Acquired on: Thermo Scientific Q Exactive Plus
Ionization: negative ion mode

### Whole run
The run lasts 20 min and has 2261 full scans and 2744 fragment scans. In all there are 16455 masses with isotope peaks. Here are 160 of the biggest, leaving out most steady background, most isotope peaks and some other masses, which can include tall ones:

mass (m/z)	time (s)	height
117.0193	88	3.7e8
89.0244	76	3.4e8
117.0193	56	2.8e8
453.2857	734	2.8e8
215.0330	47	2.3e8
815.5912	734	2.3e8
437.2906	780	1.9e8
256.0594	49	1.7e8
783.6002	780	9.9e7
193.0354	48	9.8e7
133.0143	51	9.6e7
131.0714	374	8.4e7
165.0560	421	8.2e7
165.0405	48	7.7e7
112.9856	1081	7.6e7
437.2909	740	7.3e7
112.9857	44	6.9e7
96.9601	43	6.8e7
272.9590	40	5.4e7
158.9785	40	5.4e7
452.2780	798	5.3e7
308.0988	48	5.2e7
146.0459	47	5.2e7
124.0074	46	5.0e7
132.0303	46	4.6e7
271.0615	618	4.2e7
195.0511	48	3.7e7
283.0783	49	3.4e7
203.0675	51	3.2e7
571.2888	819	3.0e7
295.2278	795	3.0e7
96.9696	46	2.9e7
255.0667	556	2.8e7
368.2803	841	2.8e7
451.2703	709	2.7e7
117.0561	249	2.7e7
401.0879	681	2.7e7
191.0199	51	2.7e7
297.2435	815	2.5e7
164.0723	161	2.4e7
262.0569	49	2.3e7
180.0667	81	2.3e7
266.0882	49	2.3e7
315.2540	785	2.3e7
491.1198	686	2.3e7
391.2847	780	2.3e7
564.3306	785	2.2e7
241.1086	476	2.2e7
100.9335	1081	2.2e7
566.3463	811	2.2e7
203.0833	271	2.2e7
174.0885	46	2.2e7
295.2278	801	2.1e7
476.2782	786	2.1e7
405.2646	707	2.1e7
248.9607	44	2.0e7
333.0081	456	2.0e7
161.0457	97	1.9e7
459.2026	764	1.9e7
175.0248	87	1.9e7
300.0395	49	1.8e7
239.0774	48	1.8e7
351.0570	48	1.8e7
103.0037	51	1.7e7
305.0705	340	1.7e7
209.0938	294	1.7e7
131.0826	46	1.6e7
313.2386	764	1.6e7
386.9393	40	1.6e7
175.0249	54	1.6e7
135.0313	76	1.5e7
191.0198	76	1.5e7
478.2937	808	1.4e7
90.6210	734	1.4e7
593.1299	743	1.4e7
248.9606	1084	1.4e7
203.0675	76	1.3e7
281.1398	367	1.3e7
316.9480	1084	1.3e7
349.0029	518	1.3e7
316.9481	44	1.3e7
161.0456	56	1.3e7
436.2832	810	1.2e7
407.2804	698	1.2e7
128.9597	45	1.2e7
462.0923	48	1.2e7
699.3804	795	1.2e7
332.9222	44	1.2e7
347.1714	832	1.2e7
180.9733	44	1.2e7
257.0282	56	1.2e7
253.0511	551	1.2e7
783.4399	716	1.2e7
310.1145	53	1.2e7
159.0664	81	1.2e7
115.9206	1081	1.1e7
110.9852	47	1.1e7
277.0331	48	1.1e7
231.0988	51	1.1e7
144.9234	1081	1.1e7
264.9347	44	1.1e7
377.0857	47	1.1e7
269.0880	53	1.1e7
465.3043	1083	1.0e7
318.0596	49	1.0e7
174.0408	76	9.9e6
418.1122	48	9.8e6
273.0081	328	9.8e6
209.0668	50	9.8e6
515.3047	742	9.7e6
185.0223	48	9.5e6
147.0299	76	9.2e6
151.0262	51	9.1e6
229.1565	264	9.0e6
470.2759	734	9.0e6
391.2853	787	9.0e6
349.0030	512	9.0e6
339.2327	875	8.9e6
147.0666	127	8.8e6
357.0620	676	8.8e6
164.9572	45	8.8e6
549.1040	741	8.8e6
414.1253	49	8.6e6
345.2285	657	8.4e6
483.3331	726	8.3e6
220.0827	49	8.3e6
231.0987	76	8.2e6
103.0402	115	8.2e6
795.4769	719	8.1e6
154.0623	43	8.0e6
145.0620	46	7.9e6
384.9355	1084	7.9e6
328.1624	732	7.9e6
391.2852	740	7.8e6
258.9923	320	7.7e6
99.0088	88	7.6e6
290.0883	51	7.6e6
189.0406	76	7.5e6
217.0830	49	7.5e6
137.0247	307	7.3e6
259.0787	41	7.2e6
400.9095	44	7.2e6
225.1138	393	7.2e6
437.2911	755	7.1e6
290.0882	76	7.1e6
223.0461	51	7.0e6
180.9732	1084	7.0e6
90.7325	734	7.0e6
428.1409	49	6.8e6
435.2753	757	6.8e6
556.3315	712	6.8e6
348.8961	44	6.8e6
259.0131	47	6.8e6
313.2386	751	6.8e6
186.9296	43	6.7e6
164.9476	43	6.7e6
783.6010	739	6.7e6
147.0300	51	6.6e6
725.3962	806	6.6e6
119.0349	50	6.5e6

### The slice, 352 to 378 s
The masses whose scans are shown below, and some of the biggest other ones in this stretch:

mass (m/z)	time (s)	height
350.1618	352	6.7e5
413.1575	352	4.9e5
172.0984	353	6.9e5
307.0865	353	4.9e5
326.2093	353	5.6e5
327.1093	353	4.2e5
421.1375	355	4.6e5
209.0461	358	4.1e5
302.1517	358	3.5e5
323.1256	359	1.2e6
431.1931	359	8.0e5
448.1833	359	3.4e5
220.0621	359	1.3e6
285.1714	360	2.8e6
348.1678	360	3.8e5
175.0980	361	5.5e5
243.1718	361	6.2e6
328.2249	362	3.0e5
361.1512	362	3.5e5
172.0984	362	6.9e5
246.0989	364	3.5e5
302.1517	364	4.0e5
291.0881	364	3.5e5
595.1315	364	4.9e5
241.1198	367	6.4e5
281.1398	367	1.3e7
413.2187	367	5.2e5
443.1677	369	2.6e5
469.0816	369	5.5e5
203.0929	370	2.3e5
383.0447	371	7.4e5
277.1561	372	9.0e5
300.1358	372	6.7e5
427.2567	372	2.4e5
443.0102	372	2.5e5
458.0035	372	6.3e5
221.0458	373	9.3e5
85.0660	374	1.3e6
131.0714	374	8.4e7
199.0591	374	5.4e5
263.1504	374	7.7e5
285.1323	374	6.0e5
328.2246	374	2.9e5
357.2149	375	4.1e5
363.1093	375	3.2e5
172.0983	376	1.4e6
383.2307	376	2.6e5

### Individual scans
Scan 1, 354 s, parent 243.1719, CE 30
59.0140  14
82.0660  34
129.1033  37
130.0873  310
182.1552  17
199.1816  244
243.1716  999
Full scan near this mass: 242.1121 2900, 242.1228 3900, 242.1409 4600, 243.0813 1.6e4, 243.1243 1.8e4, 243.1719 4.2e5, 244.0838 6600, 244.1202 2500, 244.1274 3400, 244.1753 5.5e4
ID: C12H23N2O3-; most likely C12H24N2O3 as [M-H]-. No structure assigned. Confidence 1.00. Class: Carboxylic acids and derivatives.
Peaks: 243.1716: C12H23N2O3- precursor; 199.1816: C11H23N2O- (loss of CO2); 182.1552: C11H20NO- (loss of CH3NO2); 130.0873: C6H12NO2- (loss of C6H11NO); 129.1033: C6H13N2O- (loss of C6H10O2); 82.0660: C5H8N- (loss of C7H15NO3); 59.0140: C2H3O2- (loss of C10H20N2O)

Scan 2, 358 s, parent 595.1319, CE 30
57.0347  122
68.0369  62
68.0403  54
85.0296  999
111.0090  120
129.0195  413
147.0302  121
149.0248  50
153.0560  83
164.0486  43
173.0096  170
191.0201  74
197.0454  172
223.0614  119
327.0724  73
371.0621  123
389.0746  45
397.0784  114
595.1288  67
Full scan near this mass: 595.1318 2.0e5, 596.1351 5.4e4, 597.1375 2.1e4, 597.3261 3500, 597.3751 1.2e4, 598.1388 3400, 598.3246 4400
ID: C26H27O16-; most likely C26H28O16 as [M-H]-. No structure assigned. Confidence 1.00. Class: Organooxygen compounds.
Peaks: 595.1288: C26H27O16- precursor; 397.0784: C17H17O11- (loss of C9H10O5); 389.0746: C15H17O12-; 371.0621: C15H15O11-; 327.0724: C14H15O9-; 223.0614: C11H11O5-; 197.0454: C9H9O5-; 191.0201: C6H7O7-; 173.0096: C6H5O6-; 153.0560: C8H9O3-; 149.0248: C8H5O3-; 147.0302: C5H7O5-; 129.0195: C5H5O4-; 111.0090: C5H3O3-; 85.0296: C4H5O2-; 57.0347: C3H5O-
Structure candidates for C26H28O16 [M-H]-, most likely first: COc1cc(C=CC(=O)OC(C(=O)O)C(O)C(O)C(OC(=O)c2cc(OC)c(O)c(OC)c2)C(=O)O)cc(OC)c1O (in silico) 12%; none of these 88%

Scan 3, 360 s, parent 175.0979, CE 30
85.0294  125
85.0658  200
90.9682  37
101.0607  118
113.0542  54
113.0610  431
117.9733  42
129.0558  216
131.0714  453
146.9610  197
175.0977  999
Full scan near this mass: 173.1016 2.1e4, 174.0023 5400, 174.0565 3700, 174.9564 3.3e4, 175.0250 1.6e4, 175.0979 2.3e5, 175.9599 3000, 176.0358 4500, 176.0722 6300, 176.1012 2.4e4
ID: The ion is C8H15O4-. Confidence 1.00.
Peaks: 175.0977: C8H15O4- precursor; 131.0714: C6H11O3- (loss of C2H4O); 129.0558: C6H9O3- (loss of C2H6O); 113.0610: C6H9O2- (loss of C2H6O2); 101.0607: C5H9O2- (loss of C3H6O2); 85.0658: C5H9O- (loss of C3H6O3); 85.0294: C4H5O2- (loss of C4H10O2)

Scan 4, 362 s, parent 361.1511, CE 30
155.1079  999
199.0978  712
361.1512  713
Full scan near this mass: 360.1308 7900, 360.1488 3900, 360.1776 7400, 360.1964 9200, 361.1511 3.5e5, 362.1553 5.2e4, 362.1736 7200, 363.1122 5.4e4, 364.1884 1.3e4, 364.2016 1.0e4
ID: C16H25O9-; most likely C16H26O9 as [M-H]-. No structure assigned. Confidence 0.98.
Peaks: 361.1512: C16H25O9- precursor; 199.0978: C10H15O4- (loss of C6H10O5); 155.1079: C9H15O2-
Structure candidates for C16H26O9 [M-H]-, most likely first: CC(=CCCC(C)CC(=O)O)C(=O)OC1OC(CO)C(O)C(O)C1O (in silico) 7%; CC(CC=CCC(C)C(=O)OC1OC(CO)C(O)C(O)C1O)C(=O)O (in silico) 3%; none of these 90%

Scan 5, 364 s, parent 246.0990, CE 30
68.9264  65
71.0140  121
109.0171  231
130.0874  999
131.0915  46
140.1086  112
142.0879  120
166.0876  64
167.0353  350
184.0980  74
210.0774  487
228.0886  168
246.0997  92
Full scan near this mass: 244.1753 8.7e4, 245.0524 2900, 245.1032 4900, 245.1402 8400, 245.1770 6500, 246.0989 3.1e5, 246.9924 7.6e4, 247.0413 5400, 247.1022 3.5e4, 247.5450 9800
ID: C10H16NO6-; most likely C10H17NO6 as [M-H]-. No structure assigned. Confidence 0.97.
Peaks: 246.0997: C10H16NO6- precursor; 228.0886: C10H14NO5- (loss of H2O); 210.0774: C10H12NO4- (loss of 2 H2O); 184.0980: C9H14NO3- (loss of CH2O3); 167.0353: C8H7O4-; 166.0876: C9H12NO2- (loss of CH4O4); 142.0879: C7H12NO2- (loss of C3H4O4); 140.1086: C8H14NO- (loss of C2H2O5); 130.0874: C6H12NO2- (loss of C4H4O4); 109.0171: C5H3NO2-•; 71.0140: C3H3O2- (loss of C7H13NO4)
Structure candidates for C10H17NO6 [M-H]-, most likely first: CCC(C)C(NC(=O)CC(O)C(=O)O)C(=O)O 23%; CCC(C)C(NC(=O)C(O)CC(=O)O)C(=O)O (in silico) 5%; none of these 72%

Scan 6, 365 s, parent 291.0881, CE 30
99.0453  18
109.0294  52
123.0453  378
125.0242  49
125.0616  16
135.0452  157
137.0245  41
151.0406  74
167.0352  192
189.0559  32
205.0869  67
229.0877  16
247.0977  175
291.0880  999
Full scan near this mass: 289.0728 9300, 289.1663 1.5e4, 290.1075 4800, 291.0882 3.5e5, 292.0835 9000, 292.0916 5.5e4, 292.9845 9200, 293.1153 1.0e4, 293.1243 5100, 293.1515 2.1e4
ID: The ion is C15H15O6-. Confidence 1.00.
Peaks: 291.0880: C15H15O6- precursor; 247.0977: C14H15O4- (loss of CO2); 229.0877: C14H13O3- (loss of CH2O3); 205.0869: C12H13O3- (loss of C3H2O3); 189.0559: C11H9O3- (loss of C4H6O3); 167.0352: C8H7O4- (loss of C7H8O2); 151.0406: C8H7O3- (loss of C7H8O3); 137.0245: C7H5O3- (loss of C8H10O3); 135.0452: C8H7O2- (loss of C7H8O4); 125.0616: C7H9O2- (loss of C8H6O4); 125.0242: C6H5O3- (loss of C9H10O3); 123.0453: C7H7O2- (loss of C8H8O4); 109.0294: C6H5O2- (loss of C9H10O4); 99.0453: C5H7O2- (loss of C10H8O4)

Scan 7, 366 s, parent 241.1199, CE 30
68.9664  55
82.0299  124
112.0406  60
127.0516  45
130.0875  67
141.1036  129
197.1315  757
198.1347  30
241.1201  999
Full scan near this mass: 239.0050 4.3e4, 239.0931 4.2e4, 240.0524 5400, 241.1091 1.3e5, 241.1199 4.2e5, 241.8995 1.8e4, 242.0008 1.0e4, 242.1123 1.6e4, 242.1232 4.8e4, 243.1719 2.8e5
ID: C11H17N2O4-; most likely C11H18N2O4 as [M-H]-. No structure assigned.

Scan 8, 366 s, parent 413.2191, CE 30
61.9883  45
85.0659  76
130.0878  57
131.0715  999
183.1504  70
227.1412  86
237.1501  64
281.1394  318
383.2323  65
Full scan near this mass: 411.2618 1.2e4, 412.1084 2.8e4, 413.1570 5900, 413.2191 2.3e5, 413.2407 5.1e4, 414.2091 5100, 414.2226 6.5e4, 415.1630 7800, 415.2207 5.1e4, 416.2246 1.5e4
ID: Best ion formula, uncertain: C21H33O8-. Confidence 0.51.
Peaks: 281.1394: C15H21O5- (loss of C6H12O3); 237.1501: C14H21O3- (loss of C7H12O5); 131.0715: C6H11O3-; 85.0659: C5H9O-

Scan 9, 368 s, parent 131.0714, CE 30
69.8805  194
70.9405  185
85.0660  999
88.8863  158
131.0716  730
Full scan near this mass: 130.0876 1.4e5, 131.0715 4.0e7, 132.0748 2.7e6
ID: The ion is C6H11O3-. Confidence 1.00.
Peaks: 131.0716: C6H11O3- precursor; 85.0660: C5H9O- (loss of CH2O2)

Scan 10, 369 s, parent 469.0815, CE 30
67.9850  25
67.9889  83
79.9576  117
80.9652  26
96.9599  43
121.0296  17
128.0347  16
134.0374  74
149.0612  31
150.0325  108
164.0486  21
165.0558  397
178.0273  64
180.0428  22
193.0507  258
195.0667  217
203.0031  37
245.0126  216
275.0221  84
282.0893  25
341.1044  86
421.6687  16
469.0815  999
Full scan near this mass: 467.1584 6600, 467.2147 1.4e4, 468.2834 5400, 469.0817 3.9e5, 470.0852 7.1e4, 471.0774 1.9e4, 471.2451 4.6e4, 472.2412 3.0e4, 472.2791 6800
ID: C20H21O11S-; most likely C20H22O11S as [M-H]-. No structure assigned. Confidence 1.00.
Peaks: 469.0815: C20H21O11S- precursor; 341.1044: C19H17O6- (loss of CH4O5S); 275.0221: C10H11O7S- (loss of C10H10O4); 245.0126: C9H9O6S-; 203.0031: C7H7O5S-; 195.0667: C10H11O4-; 193.0507: C10H9O4-; 178.0273: C9H6O4-•; 165.0558: C9H9O3-; 150.0325: C8H6O3-•; 149.0612: C9H9O2-; 134.0374: C8H6O2-•; 121.0296: C7H5O2-; 96.9599: HO4S-; 80.9652: HO3S-
Structure candidates for C20H22O11S [M-H]-, most likely first: COc1cc(C=CC(=O)O)ccc1OC(CO)C(O)c1ccc(OS(=O)(=O)O)c(OC)c1 43%; G(8-O-4)FA sulfate, COc1cc(C(OS(=O)(=O)O)C(CO)Oc2ccc(C=CC(=O)O)cc2OC)ccc1O 36%; none of these 21%

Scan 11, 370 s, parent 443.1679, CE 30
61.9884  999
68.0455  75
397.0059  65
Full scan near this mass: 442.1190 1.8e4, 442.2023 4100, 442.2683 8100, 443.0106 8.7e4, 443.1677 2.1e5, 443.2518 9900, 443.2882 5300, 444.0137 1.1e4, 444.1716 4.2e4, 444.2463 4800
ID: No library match. Candidate ion formulas, none certain: C19H27N2O10-, score 0.48.

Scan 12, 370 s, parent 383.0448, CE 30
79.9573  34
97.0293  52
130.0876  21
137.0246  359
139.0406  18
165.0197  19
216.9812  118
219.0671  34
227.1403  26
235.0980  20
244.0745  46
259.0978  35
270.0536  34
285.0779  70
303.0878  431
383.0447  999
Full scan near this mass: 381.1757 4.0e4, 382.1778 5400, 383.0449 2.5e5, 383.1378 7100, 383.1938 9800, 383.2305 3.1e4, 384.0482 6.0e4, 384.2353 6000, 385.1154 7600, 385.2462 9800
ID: [M-H]- of C16H16O9S; a weak lead is 3'-Methylepicatechin-4'-sulfate, COc1cc(C2Oc3cc(O)cc(O)c3CC2O)ccc1OS(=O)(=O)O or something close to it. Confidence 0.51. Class: Flavonoids.
Peaks: 383.0447: C16H15O9S- precursor; 303.0878: C16H15O6- (loss of SO3); 285.0779: C16H13O5- (loss of H2O4S); 259.0978: C15H15O4- (loss of CO5S); 244.0745: C14H12O4-•; 235.0980: C13H15O4- (loss of C3O5S); 219.0671: C12H11O4- (loss of C4H4O5S); 216.9812: C7H5O6S- (loss of C9H10O3); 165.0197: C8H5O4-; 139.0406: C7H7O3-; 137.0246: C7H5O3-; 97.0293: C5H5O2-

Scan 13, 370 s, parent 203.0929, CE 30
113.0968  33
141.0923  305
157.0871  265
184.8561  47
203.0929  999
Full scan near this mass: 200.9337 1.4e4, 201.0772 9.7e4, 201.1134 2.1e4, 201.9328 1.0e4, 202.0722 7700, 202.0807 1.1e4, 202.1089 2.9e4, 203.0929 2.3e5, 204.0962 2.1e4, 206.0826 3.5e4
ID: The ion is C9H15O5-. Confidence 1.00.
Peaks: 203.0929: C9H15O5- precursor; 157.0871: C8H13O3- (loss of CH2O2); 141.0923: C8H13O2- (loss of CH2O3); 113.0968: C7H13O- (loss of C2H2O4)

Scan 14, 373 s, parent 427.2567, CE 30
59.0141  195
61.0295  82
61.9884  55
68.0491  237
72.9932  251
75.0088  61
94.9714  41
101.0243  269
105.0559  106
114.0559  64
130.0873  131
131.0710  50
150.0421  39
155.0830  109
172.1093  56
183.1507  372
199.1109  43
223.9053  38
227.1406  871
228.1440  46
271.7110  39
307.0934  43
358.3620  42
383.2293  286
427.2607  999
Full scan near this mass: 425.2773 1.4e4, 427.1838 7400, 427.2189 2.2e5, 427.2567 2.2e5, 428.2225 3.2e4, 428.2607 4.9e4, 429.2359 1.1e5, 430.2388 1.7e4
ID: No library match. Candidate ion formulas, none certain: C20H35N4O6-, score 0.42. The spectrum may be mixed.

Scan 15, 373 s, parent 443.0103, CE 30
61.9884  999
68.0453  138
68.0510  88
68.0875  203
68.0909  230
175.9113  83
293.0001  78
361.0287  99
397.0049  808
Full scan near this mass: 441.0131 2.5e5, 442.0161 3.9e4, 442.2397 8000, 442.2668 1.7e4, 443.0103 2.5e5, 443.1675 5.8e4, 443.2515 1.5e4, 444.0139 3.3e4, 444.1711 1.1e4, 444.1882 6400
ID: The ion is C13H20Cl3O10-. What was isolated is the M+2 isotope of that ion.

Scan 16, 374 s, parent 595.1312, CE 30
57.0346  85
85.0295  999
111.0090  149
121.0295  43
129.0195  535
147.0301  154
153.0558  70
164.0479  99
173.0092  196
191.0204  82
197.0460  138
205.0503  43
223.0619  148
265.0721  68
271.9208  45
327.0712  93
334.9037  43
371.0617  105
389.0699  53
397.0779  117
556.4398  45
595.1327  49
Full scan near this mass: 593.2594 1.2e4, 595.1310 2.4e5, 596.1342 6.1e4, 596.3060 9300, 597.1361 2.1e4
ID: C26H27O16-; most likely C26H28O16 as [M-H]-. No structure assigned. Confidence 0.99.
Peaks: 595.1327: C26H27O16- precursor; 397.0779: C17H17O11- (loss of C9H10O5); 371.0617: C15H15O11-; 327.0712: C14H15O9-; 265.0721: C13H13O6-; 223.0619: C11H11O5-; 205.0503: C11H9O4-; 197.0460: C9H9O5-; 191.0204: C6H7O7-; 173.0092: C6H5O6-; 153.0558: C8H9O3-; 147.0301: C5H7O5-; 129.0195: C5H5O4-; 121.0295: C7H5O2-; 111.0090: C5H3O3-; 85.0295: C4H5O2-; 57.0346: C3H5O-
Structure candidates for C26H28O16 [M-H]-, most likely first: COc1cc(C=CC(=O)OC(C(=O)O)C(O)C(O)C(OC(=O)c2cc(OC)c(O)c(OC)c2)C(=O)O)cc(OC)c1O (in silico) 12%; none of these 88%

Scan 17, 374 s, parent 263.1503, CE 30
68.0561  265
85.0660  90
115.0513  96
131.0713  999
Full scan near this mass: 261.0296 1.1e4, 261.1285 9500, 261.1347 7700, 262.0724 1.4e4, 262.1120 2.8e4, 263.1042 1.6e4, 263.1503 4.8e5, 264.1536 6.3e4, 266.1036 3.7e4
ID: Appears at about the same time as scan 9, and together they fit one molecule, C6H12O3, as [M-H]- there and [2M-H]- here. The ion is then C12H23O6-.
Peaks: 131.0713: C6H11O3- (loss of C6H12O3); 85.0660: C5H9O- (loss of C7H14O5)

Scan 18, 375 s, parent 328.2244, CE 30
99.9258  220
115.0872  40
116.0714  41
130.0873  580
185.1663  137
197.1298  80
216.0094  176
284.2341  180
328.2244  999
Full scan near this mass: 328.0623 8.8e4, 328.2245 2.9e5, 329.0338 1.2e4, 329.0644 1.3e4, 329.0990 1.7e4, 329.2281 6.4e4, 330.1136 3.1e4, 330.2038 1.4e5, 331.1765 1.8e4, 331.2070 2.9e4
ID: C16H30N3O4-; most likely C16H31N3O4 as [M-H]-. No structure assigned. Confidence 0.95.
Peaks: 328.2244: C16H30N3O4- precursor; 284.2341: C15H30N3O2- (loss of CO2); 197.1298: C10H17N2O2- (loss of C6H13NO2); 185.1663: C10H21N2O- (loss of C6H9NO3); 130.0873: C6H12NO2- (loss of C10H18N2O2); 116.0714: C5H10NO2-; 115.0872: C5H11N2O-
Structure candidates for C16H31N3O4 [M-H]-, most likely first: Val-Val-Ile, CCC(C)C(NC(=O)C(NC(=O)C(N)C(C)C)C(C)C)C(=O)O 10%; Val-Val-Leu, CC(C)CC(NC(=O)C(NC(=O)C(N)C(C)C)C(C)C)C(=O)O 9%; none of these 81%

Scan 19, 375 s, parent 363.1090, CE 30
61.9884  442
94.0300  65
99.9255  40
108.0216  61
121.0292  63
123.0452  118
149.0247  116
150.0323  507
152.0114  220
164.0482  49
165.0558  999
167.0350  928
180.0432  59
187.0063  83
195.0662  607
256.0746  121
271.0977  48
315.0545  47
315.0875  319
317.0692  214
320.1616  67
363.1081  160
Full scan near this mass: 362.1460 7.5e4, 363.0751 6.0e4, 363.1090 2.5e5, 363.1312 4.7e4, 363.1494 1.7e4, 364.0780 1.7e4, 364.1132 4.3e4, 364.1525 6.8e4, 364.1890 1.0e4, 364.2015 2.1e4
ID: The ion is C18H19O8-. Confidence 1.00. Class: Benzene and substituted derivatives.
Peaks: 363.1081: C18H19O8- precursor; 315.0875: C17H15O6- (loss of CH4O2); 271.0977: C16H15O4- (loss of C2H4O4); 256.0746: C15H12O4-•; 195.0662: C10H11O4- (loss of C8H8O4); 167.0350: C8H7O4- (loss of C10H12O4); 165.0558: C9H9O3- (loss of C9H10O5); 152.0114: C7H4O4-•; 150.0323: C8H6O3-•; 149.0247: C8H5O3-; 123.0452: C7H7O2-; 121.0292: C7H5O2-

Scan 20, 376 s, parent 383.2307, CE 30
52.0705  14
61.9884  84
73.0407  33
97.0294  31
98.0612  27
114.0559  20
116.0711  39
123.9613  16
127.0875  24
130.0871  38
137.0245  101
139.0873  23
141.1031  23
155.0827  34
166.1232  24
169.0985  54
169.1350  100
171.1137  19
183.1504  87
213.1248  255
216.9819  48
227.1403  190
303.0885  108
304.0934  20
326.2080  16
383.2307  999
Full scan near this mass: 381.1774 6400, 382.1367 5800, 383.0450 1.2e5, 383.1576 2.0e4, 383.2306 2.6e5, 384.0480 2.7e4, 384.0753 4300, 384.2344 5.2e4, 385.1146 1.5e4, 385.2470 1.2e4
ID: Best ion formula, uncertain: C18H31N4O5-. Confidence 0.57.
Peaks: 383.2307: C18H31N4O5- precursor; 326.2080: C16H28N3O4- (loss of C2H3NO); 227.1403: C11H19N2O3- (loss of C7H12N2O2); 213.1248: C10H17N2O3- (loss of C8H14N2O2); 183.1504: C10H19N2O-; 171.1137: C8H15N2O2-; 169.1350: C9H17N2O-; 169.0985: C8H13N2O2-; 166.1232: C10H16NO-; 155.0827: C7H11N2O2-; 141.1031: C7H13N2O-; 139.0873: C7H11N2O-; 137.0245: C7H5O3-; 130.0871: C6H12NO2-; 127.0875: C6H11N2O-; 116.0711: C5H10NO2-; 114.0559: C5H8NO2-; 98.0612: C5H8NO-; 97.0294: C5H5O2-; 73.0407: C2H5N2O-

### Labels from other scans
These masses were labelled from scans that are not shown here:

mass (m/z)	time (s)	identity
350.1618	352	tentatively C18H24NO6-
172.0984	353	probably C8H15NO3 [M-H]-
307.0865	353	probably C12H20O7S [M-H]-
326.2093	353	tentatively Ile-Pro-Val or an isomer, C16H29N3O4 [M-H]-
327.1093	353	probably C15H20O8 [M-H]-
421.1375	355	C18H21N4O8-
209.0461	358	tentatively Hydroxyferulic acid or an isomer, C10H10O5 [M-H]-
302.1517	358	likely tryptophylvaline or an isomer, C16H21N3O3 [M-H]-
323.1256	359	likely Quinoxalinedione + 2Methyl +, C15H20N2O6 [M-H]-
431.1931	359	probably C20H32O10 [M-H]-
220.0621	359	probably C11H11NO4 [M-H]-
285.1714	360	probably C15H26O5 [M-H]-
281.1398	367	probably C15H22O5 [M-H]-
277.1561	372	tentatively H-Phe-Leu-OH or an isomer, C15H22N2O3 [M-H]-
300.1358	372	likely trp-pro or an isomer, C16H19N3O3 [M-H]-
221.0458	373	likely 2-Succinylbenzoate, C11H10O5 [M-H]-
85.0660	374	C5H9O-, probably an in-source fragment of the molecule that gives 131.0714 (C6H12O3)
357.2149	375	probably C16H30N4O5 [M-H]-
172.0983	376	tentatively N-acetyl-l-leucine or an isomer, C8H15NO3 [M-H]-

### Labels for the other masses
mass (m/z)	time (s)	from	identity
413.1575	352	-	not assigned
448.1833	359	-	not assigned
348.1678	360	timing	probably [M+NO3]- of the molecule that gives 285.1714 (C15H26O5)
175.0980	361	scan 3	C8H15O4-
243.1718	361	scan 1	probably C12H24N2O3 [M-H]-
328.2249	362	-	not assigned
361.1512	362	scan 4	probably C16H26O9 [M-H]-
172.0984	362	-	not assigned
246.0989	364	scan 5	probably C10H17NO6 [M-H]-
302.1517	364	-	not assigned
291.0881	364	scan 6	C15H15O6-
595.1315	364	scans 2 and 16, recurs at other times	probably C26H28O16 [M-H]- (perhaps background, or a peak's tail)
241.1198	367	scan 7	probably C11H18N2O4 [M-H]-
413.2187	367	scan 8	tentatively C21H33O8-
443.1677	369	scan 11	not assigned
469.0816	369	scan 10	probably C20H22O11S [M-H]-
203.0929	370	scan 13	C9H15O5-
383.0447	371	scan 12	tentatively 3'-Methylepicatechin-4'-sulfate or an isomer, C16H16O9S [M-H]-
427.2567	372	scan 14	not assigned
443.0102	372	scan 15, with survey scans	probably an isotope peak of 441.0131
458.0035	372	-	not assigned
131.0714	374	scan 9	C6H11O3-, which with 199.0591, 263.1504, 285.1323 and 85.0660 fits [M-H]- of C6H12O3
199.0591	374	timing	probably [M-H+HCOONa]- of the molecule that gives 131.0714 (C6H12O3)
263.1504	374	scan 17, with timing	probably [2M-H]- of the molecule that gives 131.0714 (C6H12O3)
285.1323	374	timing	probably [2M+Na-2H]- of the molecule that gives 131.0714 (C6H12O3)
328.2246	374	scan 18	probably C16H31N3O4 [M-H]-
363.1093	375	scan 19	C18H19O8-
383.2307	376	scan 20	tentatively C18H31N4O5-

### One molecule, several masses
- At 360 s, 2 masses probably come from one molecule, C15H26O5: 285.1714 [M-H]- and 348.1678 [M+NO3]-.
- At 374 s, 5 masses probably come from one molecule, C6H12O3: 131.0714 [M-H]-, 199.0591 [M-H+HCOONa]-, 263.1504 [2M-H]-, 285.1323 [2M+Na-2H]- and 85.0660 fragment.